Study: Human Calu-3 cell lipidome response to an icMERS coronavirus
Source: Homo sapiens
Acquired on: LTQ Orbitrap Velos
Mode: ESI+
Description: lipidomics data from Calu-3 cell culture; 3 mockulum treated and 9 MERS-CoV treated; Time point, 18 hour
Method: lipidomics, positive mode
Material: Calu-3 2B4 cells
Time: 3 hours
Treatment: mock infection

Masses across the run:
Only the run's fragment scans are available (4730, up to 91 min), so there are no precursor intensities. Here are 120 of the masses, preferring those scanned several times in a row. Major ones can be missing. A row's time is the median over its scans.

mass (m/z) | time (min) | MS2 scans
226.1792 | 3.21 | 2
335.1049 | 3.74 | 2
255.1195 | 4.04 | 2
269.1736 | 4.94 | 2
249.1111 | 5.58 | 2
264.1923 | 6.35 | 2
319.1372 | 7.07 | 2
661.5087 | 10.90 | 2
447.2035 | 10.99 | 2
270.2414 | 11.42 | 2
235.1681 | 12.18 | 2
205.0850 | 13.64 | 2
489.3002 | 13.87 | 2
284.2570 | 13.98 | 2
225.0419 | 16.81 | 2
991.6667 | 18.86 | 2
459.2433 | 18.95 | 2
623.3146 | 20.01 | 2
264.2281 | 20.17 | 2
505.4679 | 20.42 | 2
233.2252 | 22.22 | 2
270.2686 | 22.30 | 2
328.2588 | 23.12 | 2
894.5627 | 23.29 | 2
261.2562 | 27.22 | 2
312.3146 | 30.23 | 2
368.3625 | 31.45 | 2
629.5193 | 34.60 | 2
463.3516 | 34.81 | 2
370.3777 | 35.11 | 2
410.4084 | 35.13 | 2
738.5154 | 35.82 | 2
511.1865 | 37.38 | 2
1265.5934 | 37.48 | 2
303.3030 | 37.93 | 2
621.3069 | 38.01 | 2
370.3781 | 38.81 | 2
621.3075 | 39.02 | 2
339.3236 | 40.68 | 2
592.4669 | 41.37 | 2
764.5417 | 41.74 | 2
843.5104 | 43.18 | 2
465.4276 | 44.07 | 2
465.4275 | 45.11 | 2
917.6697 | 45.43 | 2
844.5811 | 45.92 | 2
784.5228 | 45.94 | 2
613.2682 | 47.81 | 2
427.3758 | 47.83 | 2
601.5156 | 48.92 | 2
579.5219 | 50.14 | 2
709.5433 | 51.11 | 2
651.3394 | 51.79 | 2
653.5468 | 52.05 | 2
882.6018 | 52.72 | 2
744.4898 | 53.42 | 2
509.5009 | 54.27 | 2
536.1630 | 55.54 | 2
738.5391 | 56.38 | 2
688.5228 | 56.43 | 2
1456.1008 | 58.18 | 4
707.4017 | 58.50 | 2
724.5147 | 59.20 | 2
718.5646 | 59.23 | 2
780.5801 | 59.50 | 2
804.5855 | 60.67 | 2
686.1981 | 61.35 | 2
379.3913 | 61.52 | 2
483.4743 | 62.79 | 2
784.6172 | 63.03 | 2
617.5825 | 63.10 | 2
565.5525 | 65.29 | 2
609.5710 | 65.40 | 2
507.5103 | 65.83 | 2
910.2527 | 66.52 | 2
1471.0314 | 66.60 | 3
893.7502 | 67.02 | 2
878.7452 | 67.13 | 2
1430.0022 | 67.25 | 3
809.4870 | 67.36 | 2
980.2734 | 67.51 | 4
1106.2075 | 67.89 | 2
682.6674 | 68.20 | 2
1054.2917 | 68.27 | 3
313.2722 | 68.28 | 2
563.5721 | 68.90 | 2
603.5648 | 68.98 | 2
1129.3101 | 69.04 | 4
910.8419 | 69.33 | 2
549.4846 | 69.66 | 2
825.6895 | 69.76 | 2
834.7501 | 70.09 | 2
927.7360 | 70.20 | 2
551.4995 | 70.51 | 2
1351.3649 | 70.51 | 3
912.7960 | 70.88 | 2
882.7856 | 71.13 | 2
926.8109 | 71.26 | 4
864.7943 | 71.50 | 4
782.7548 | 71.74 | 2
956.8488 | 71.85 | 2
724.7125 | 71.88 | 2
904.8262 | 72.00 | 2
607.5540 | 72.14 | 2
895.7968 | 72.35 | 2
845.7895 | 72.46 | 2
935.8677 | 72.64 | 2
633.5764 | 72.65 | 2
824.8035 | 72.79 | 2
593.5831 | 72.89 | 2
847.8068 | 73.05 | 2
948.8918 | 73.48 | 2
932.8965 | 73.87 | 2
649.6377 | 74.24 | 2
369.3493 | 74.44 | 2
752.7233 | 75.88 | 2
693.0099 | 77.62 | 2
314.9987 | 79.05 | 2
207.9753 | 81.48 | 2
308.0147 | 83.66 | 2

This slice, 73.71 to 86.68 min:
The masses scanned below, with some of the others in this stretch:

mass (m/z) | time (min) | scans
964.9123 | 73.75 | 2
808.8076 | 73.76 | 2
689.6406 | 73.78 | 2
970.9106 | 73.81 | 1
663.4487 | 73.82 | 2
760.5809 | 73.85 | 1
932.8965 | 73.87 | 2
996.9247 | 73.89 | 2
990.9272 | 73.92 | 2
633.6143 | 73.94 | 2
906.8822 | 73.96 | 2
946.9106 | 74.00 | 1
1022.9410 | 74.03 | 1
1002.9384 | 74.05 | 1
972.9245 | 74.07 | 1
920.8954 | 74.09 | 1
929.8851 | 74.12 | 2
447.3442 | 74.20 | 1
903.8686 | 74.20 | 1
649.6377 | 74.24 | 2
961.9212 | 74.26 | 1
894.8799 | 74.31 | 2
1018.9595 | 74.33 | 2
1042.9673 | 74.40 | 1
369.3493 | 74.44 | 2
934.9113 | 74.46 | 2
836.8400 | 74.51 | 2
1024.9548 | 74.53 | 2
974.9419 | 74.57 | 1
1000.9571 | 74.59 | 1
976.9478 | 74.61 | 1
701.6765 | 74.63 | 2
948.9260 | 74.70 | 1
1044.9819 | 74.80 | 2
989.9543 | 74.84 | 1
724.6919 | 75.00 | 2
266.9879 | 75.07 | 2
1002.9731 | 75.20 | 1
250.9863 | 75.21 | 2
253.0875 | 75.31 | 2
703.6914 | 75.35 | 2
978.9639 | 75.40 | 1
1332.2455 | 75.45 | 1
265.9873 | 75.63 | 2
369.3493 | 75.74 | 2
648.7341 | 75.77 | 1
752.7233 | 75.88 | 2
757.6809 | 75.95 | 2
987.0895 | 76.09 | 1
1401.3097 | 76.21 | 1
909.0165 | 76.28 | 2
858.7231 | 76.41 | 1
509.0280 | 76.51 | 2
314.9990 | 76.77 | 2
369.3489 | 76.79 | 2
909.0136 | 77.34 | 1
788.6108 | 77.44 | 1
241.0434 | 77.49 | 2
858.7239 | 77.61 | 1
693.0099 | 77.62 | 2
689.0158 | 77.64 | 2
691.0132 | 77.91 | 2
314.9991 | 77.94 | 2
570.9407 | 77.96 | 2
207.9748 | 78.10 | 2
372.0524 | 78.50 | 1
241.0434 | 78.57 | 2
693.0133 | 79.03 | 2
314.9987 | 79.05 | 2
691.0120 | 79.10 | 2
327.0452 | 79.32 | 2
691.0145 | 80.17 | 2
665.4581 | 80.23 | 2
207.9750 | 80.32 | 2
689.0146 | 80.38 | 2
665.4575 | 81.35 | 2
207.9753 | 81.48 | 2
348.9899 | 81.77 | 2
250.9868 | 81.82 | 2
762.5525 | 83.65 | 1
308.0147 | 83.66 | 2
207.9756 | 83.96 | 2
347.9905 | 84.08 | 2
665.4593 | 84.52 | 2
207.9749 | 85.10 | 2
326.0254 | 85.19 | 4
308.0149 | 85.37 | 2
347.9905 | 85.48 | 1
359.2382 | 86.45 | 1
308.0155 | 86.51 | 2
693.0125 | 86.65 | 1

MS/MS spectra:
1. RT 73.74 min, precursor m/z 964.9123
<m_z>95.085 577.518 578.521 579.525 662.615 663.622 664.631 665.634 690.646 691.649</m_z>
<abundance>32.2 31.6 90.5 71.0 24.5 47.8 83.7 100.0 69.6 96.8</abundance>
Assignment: Fragments with one fitting formula: 95.085 C7H11+.

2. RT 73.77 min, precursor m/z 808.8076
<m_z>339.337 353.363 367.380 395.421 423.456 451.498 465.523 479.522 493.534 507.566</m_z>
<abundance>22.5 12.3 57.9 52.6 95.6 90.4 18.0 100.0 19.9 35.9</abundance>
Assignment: Best ion formula, uncertain: C52H106NO4+. A better scan would help confirm this.

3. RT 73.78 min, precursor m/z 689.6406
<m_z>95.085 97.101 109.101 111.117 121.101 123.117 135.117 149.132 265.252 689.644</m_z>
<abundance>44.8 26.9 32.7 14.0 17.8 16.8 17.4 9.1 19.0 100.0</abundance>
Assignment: Best ion formula, uncertain: C45H85O4+.
Annotated peaks:
- m/z 95.085 C7H11+
- m/z 97.101 C7H13+
- m/z 109.101 C8H13+
- m/z 111.117 C8H15+
- m/z 121.101 C9H13+
- m/z 123.117 C9H15+
- m/z 135.117 C10H15+
- m/z 149.132 C11H17+
- m/z 265.252 C18H33O+
- m/z 689.644 precursor

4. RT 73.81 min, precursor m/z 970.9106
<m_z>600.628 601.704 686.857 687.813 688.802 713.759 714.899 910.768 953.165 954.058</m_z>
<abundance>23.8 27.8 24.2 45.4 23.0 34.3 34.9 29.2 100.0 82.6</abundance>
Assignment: Best ion formula, uncertain: C63H120NO5+. A better scan would help confirm this.

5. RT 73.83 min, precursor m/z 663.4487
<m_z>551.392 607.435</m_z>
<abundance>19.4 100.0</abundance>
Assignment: The ion is C42H64O4P+. A better scan would help confirm this. Much of the strong signal is not assigned to this ion.

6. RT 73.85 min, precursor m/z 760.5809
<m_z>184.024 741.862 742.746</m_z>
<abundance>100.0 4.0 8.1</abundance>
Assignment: Likely the lipid PC 34:1 (C42H82NO8P, [M+H]+).
Annotated peaks:
- m/z 184.024 C7H6NO5+

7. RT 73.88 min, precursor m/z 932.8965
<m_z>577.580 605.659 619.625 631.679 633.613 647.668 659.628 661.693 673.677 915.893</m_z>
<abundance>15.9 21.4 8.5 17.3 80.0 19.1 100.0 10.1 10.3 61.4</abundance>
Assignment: Best ion formula, uncertain: C60H118NO5+.

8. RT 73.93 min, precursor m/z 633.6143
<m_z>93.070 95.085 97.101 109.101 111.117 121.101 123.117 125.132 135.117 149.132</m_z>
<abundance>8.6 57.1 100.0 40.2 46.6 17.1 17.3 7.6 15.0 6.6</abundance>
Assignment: Ranked ion formulas (unconfirmed): C42H81O3+ 0.83. If right, neutral C42H80O3, [M+H]+. Under C42H81O3+: assigned product ions: 149.132 C11H17+, 135.117 C10H15+, 125.132 C9H17+, 123.117 C9H15+, 121.101 C9H13+, 111.117 C8H15+, 109.101 C8H13+, 97.101 C7H13+, 95.085 C7H11+, 93.070 C7H9+.

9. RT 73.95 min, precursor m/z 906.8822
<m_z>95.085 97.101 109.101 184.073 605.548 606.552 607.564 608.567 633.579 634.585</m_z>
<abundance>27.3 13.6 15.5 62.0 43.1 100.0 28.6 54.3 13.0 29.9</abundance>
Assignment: Fragments with one fitting formula: 109.101 C8H13+, 97.101 C7H13+, 95.085 C7H11+.

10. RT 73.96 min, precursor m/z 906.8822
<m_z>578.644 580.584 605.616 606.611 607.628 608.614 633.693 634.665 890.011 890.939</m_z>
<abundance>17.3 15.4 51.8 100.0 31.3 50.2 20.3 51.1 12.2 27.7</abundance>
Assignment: Best ion formula, uncertain: C58H116NO5+. A better scan would help confirm this.

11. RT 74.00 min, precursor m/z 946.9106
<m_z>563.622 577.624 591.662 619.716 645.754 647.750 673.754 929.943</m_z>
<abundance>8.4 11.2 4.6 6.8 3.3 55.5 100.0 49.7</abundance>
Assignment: Best ion formula, uncertain: C61H120NO5+. A better scan would help confirm this.

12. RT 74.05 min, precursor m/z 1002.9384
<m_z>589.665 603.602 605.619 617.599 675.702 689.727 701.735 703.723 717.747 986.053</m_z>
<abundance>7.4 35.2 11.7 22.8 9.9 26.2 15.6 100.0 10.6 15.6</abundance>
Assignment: Best ion formula, uncertain: C64H124NO6+.

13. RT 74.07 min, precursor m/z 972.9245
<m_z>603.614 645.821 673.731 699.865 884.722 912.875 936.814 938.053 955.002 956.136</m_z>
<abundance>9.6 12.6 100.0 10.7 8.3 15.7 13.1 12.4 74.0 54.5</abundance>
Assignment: Best ion formula, uncertain: C63H122NO5+. A better scan would help confirm this.

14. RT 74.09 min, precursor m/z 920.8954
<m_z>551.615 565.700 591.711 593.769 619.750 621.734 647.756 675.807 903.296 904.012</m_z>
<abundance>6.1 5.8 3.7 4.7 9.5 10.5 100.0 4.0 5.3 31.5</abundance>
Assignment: Best ion formula, uncertain: C59H118NO5+. A better scan would help confirm this.

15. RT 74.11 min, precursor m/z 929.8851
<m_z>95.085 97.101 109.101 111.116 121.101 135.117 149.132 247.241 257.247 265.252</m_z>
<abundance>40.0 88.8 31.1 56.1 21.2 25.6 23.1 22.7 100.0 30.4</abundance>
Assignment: Ion C61H117O5+, likely [M+H]+ of C61H116O5; structure open.
Annotated peaks:
- m/z 95.085 C7H11+
- m/z 97.101 C7H13+
- m/z 109.101 C8H13+
- m/z 111.116 C8H15+
- m/z 121.101 C9H13+
- m/z 135.117 C10H15+
- m/z 149.132 C11H17+
- m/z 247.241 C18H31+
- m/z 257.247 C16H33O2+
- m/z 265.252 C18H33O+

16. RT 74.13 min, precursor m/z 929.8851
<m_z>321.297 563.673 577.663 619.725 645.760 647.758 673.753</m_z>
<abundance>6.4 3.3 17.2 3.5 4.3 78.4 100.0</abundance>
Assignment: Best ion formula, uncertain: C61H117O5+. A better scan would help confirm this.

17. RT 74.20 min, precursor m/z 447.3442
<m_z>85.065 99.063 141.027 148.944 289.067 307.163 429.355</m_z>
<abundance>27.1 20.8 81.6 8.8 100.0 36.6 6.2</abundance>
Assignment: Best ion formula, uncertain: C28H47O4+. A better scan would help confirm this. Much of the strong signal is not assigned to this ion.

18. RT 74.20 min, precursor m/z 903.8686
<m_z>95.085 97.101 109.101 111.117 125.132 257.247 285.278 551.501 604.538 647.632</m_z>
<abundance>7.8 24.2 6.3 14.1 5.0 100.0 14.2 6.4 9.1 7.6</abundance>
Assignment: Best ion formula, uncertain: C59H115O5+.
Annotated peaks:
- m/z 95.085 C7H11+
- m/z 97.101 C7H13+
- m/z 109.101 C8H13+
- m/z 111.117 C8H15+
- m/z 125.132 C9H17+
- m/z 257.247 C16H33O2+
- m/z 285.278 C18H37O2+
- m/z 551.501 C35H67O4+
- m/z 647.632 C43H83O3+

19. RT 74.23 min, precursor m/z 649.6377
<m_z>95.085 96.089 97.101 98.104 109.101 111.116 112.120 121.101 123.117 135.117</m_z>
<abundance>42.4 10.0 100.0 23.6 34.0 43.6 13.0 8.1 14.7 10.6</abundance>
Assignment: Fragments with one fitting formula: 135.117 C10H15+, 123.117 C9H15+, 121.101 C9H13+, 111.116 C8H15+, 109.101 C8H13+, 97.101 C7H13+, 95.085 C7H11+. Ranked ion formulas (unconfirmed): C45H81N2+ 0.23.

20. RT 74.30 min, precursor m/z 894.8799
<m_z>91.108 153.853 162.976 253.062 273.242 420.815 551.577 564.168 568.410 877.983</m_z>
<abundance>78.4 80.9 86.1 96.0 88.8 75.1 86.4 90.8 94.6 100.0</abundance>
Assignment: Best ion formula, uncertain: C57H116NO5+. A better scan would help confirm this. Much of the strong signal is not assigned to this ion.

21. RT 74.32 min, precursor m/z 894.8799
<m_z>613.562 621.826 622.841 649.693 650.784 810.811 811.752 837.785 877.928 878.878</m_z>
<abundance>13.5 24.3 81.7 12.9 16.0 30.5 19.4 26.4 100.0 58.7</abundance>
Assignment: Best ion formula, uncertain: C57H116NO5+. A better scan would help confirm this.

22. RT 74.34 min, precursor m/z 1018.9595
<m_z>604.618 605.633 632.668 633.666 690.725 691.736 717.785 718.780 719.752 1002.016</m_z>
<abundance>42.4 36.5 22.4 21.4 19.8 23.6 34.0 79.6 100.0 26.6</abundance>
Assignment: The ion is C65H126NO6+. What was isolated is the M+2 isotope of that ion.

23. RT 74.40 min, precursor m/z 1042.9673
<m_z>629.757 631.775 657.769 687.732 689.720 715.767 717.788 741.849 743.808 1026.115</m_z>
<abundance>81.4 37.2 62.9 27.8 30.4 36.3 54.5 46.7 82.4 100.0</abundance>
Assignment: Best ion formula, uncertain: C67H128NO6+.

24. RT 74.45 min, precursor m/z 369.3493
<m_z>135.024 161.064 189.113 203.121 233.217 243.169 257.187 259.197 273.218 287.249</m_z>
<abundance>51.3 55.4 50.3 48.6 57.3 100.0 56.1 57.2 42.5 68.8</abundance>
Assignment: The ion is C27H45+. A better scan would help confirm this. Much of the strong signal is not assigned to this ion.

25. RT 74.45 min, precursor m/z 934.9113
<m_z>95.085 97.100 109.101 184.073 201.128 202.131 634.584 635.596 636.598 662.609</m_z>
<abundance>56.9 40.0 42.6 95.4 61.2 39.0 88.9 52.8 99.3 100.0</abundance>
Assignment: Fragments with one fitting formula: 109.101 C8H13+, 95.085 C7H11+.

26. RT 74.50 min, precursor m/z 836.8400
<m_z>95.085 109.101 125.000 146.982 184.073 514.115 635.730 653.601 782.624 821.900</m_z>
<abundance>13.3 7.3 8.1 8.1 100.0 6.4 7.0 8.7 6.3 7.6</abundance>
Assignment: Fragments with one fitting formula: 109.101 C8H13+, 95.085 C7H11+.

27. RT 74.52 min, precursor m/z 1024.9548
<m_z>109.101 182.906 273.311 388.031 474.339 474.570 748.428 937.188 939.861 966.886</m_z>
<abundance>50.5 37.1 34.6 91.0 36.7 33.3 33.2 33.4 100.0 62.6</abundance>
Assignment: Best ion formula, uncertain: C67H126NO5+. A better scan would help confirm this.

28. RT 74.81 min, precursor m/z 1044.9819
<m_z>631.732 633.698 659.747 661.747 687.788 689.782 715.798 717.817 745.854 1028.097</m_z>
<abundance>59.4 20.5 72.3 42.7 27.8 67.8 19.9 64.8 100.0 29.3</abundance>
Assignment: Best ion formula, uncertain: C67H130NO6+.

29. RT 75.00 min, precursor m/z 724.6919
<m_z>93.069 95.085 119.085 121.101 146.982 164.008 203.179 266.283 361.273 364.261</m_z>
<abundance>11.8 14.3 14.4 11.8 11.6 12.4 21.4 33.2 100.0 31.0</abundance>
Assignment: Best ion formula, uncertain: C49H90NO2+. A better scan would help confirm this.

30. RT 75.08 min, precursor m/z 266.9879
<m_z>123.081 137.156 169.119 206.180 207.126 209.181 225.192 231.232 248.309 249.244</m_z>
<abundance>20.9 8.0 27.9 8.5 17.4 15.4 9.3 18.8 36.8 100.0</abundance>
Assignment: Reads as inorganic or metal-containing ion. A better scan would help confirm this.

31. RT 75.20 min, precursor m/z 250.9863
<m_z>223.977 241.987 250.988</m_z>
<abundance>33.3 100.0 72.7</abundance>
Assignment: Reads as inorganic or metal-containing ion.

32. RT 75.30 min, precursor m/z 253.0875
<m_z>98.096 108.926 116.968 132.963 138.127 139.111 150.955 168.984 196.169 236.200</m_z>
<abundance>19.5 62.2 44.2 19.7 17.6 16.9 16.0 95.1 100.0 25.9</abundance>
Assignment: Fragments with one fitting formula: 139.111 C9H15O+.

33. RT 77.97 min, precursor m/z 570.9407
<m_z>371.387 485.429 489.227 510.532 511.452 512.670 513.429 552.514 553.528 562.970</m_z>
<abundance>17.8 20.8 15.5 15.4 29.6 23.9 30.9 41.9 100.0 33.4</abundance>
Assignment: Reads as inorganic or metal-containing ion. A better scan would help confirm this.

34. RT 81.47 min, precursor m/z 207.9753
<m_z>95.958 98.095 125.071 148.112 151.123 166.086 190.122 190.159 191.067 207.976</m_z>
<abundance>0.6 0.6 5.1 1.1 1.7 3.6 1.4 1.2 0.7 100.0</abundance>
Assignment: No annotation.

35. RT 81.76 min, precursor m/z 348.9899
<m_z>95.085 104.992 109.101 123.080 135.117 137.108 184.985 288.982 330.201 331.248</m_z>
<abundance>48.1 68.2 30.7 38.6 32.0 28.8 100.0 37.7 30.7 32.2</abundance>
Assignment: Fragments with one fitting formula: 135.117 C10H15+, 123.080 C8H11O+, 109.101 C8H13+, 95.085 C7H11+.

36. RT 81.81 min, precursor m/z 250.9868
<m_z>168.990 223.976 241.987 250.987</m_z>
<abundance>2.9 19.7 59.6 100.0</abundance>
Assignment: Reads as inorganic or metal-containing ion.

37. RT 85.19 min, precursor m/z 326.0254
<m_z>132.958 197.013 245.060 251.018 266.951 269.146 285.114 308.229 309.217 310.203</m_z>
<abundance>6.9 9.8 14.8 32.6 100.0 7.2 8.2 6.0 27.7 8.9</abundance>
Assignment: Ranked ion formulas (unconfirmed): C12H12N3O4S2+ 0.25.

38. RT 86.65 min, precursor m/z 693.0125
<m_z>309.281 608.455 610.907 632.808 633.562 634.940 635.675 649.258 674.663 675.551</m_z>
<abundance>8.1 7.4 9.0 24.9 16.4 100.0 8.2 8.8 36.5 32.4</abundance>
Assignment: Reads as inorganic or metal-containing ion.

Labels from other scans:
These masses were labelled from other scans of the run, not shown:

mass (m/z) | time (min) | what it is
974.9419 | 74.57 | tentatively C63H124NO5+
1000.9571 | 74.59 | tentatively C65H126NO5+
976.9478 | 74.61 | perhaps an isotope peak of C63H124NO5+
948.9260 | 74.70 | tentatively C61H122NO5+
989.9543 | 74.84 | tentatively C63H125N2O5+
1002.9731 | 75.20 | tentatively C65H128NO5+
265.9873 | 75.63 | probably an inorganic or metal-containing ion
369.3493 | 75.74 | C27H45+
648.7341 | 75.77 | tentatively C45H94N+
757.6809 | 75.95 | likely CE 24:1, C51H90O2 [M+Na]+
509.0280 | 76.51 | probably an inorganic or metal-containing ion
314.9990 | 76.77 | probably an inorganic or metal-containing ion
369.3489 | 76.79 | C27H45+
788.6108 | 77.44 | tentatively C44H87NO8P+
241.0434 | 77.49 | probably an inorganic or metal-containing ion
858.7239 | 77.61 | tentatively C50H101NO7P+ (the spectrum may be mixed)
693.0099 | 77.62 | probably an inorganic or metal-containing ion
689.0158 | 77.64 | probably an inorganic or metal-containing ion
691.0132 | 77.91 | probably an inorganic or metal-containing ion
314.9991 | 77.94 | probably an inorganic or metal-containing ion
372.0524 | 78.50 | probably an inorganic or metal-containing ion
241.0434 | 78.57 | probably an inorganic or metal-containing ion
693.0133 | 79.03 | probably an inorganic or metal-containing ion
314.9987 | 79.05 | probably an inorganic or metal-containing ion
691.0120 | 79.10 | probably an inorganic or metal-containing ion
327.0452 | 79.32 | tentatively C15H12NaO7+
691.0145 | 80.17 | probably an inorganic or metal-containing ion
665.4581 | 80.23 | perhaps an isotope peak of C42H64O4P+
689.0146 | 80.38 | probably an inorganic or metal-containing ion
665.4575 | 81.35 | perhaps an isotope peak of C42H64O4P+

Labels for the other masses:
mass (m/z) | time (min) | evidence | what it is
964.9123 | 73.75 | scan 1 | no label
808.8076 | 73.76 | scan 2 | tentatively C52H106NO4+
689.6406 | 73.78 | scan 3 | tentatively C45H85O4+
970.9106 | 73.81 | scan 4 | tentatively C63H120NO5+
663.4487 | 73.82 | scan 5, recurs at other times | probably C42H64O4P+ (the spectrum may be mixed) (perhaps background, or a peak's tail)
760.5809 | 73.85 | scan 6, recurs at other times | likely PC 34:1, C42H82NO8P [M+H]+ (perhaps background, or a peak's tail)
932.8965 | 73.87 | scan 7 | tentatively C60H118NO5+
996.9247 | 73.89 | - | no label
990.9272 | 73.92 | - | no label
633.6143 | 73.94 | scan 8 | no label
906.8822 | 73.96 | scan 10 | tentatively C58H116NO5+
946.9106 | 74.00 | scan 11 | tentatively C61H120NO5+
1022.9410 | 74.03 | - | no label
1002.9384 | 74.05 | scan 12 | tentatively C64H124NO6+
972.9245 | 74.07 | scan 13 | tentatively C63H122NO5+
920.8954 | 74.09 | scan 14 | tentatively C59H118NO5+
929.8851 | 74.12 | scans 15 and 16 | probably C61H116O5 [M+H]+
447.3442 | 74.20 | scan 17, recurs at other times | tentatively C28H47O4+ (the spectrum may be mixed) (perhaps background, or a peak's tail)
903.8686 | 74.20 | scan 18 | tentatively C59H115O5+
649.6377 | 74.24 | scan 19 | no label
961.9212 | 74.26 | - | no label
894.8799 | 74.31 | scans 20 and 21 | tentatively C57H116NO5+ (the spectrum may be mixed)
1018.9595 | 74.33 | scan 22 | perhaps an isotope peak of C65H126NO6+
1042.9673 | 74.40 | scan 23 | tentatively C67H128NO6+
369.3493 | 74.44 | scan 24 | probably C27H45+ (the spectrum may be mixed)
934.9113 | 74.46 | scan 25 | no label
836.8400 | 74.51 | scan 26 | no label
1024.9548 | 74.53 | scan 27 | tentatively C67H126NO5+
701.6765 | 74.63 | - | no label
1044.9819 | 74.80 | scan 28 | tentatively C67H130NO6+
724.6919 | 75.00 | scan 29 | tentatively C49H90NO2+
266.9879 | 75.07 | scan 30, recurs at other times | probably an inorganic or metal-containing ion (perhaps background, or a peak's tail)
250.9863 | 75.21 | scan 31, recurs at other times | probably an inorganic or metal-containing ion (perhaps background, or a peak's tail)
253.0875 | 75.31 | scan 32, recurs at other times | no label (perhaps background, or a peak's tail)
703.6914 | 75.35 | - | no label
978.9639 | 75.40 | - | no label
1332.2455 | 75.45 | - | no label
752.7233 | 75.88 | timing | probably [M+NH4]+ of the molecule that gives 757.6809 (likely CE 24:1)
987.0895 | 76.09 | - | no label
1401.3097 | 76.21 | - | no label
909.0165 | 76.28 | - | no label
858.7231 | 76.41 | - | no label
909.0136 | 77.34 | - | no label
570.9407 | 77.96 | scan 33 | probably an inorganic or metal-containing ion
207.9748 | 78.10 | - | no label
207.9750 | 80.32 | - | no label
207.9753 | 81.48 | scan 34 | no label
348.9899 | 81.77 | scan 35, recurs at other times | no label (perhaps background, or a peak's tail)
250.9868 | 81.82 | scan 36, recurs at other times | probably an inorganic or metal-containing ion (perhaps background, or a peak's tail)
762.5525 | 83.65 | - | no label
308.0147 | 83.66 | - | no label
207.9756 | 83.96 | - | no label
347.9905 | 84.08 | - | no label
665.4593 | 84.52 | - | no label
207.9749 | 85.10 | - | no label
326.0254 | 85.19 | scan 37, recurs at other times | no label (perhaps background, or a peak's tail)
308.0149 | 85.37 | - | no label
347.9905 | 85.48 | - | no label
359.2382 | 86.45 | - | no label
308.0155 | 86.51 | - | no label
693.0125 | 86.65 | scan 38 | probably an inorganic or metal-containing ion

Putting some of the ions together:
- At 75.95 min, 2 masses probably come from one molecule, likely CE 24:1 (C51H90O2): 757.6809 [M+Na]+ and 752.7233 [M+NH4]+.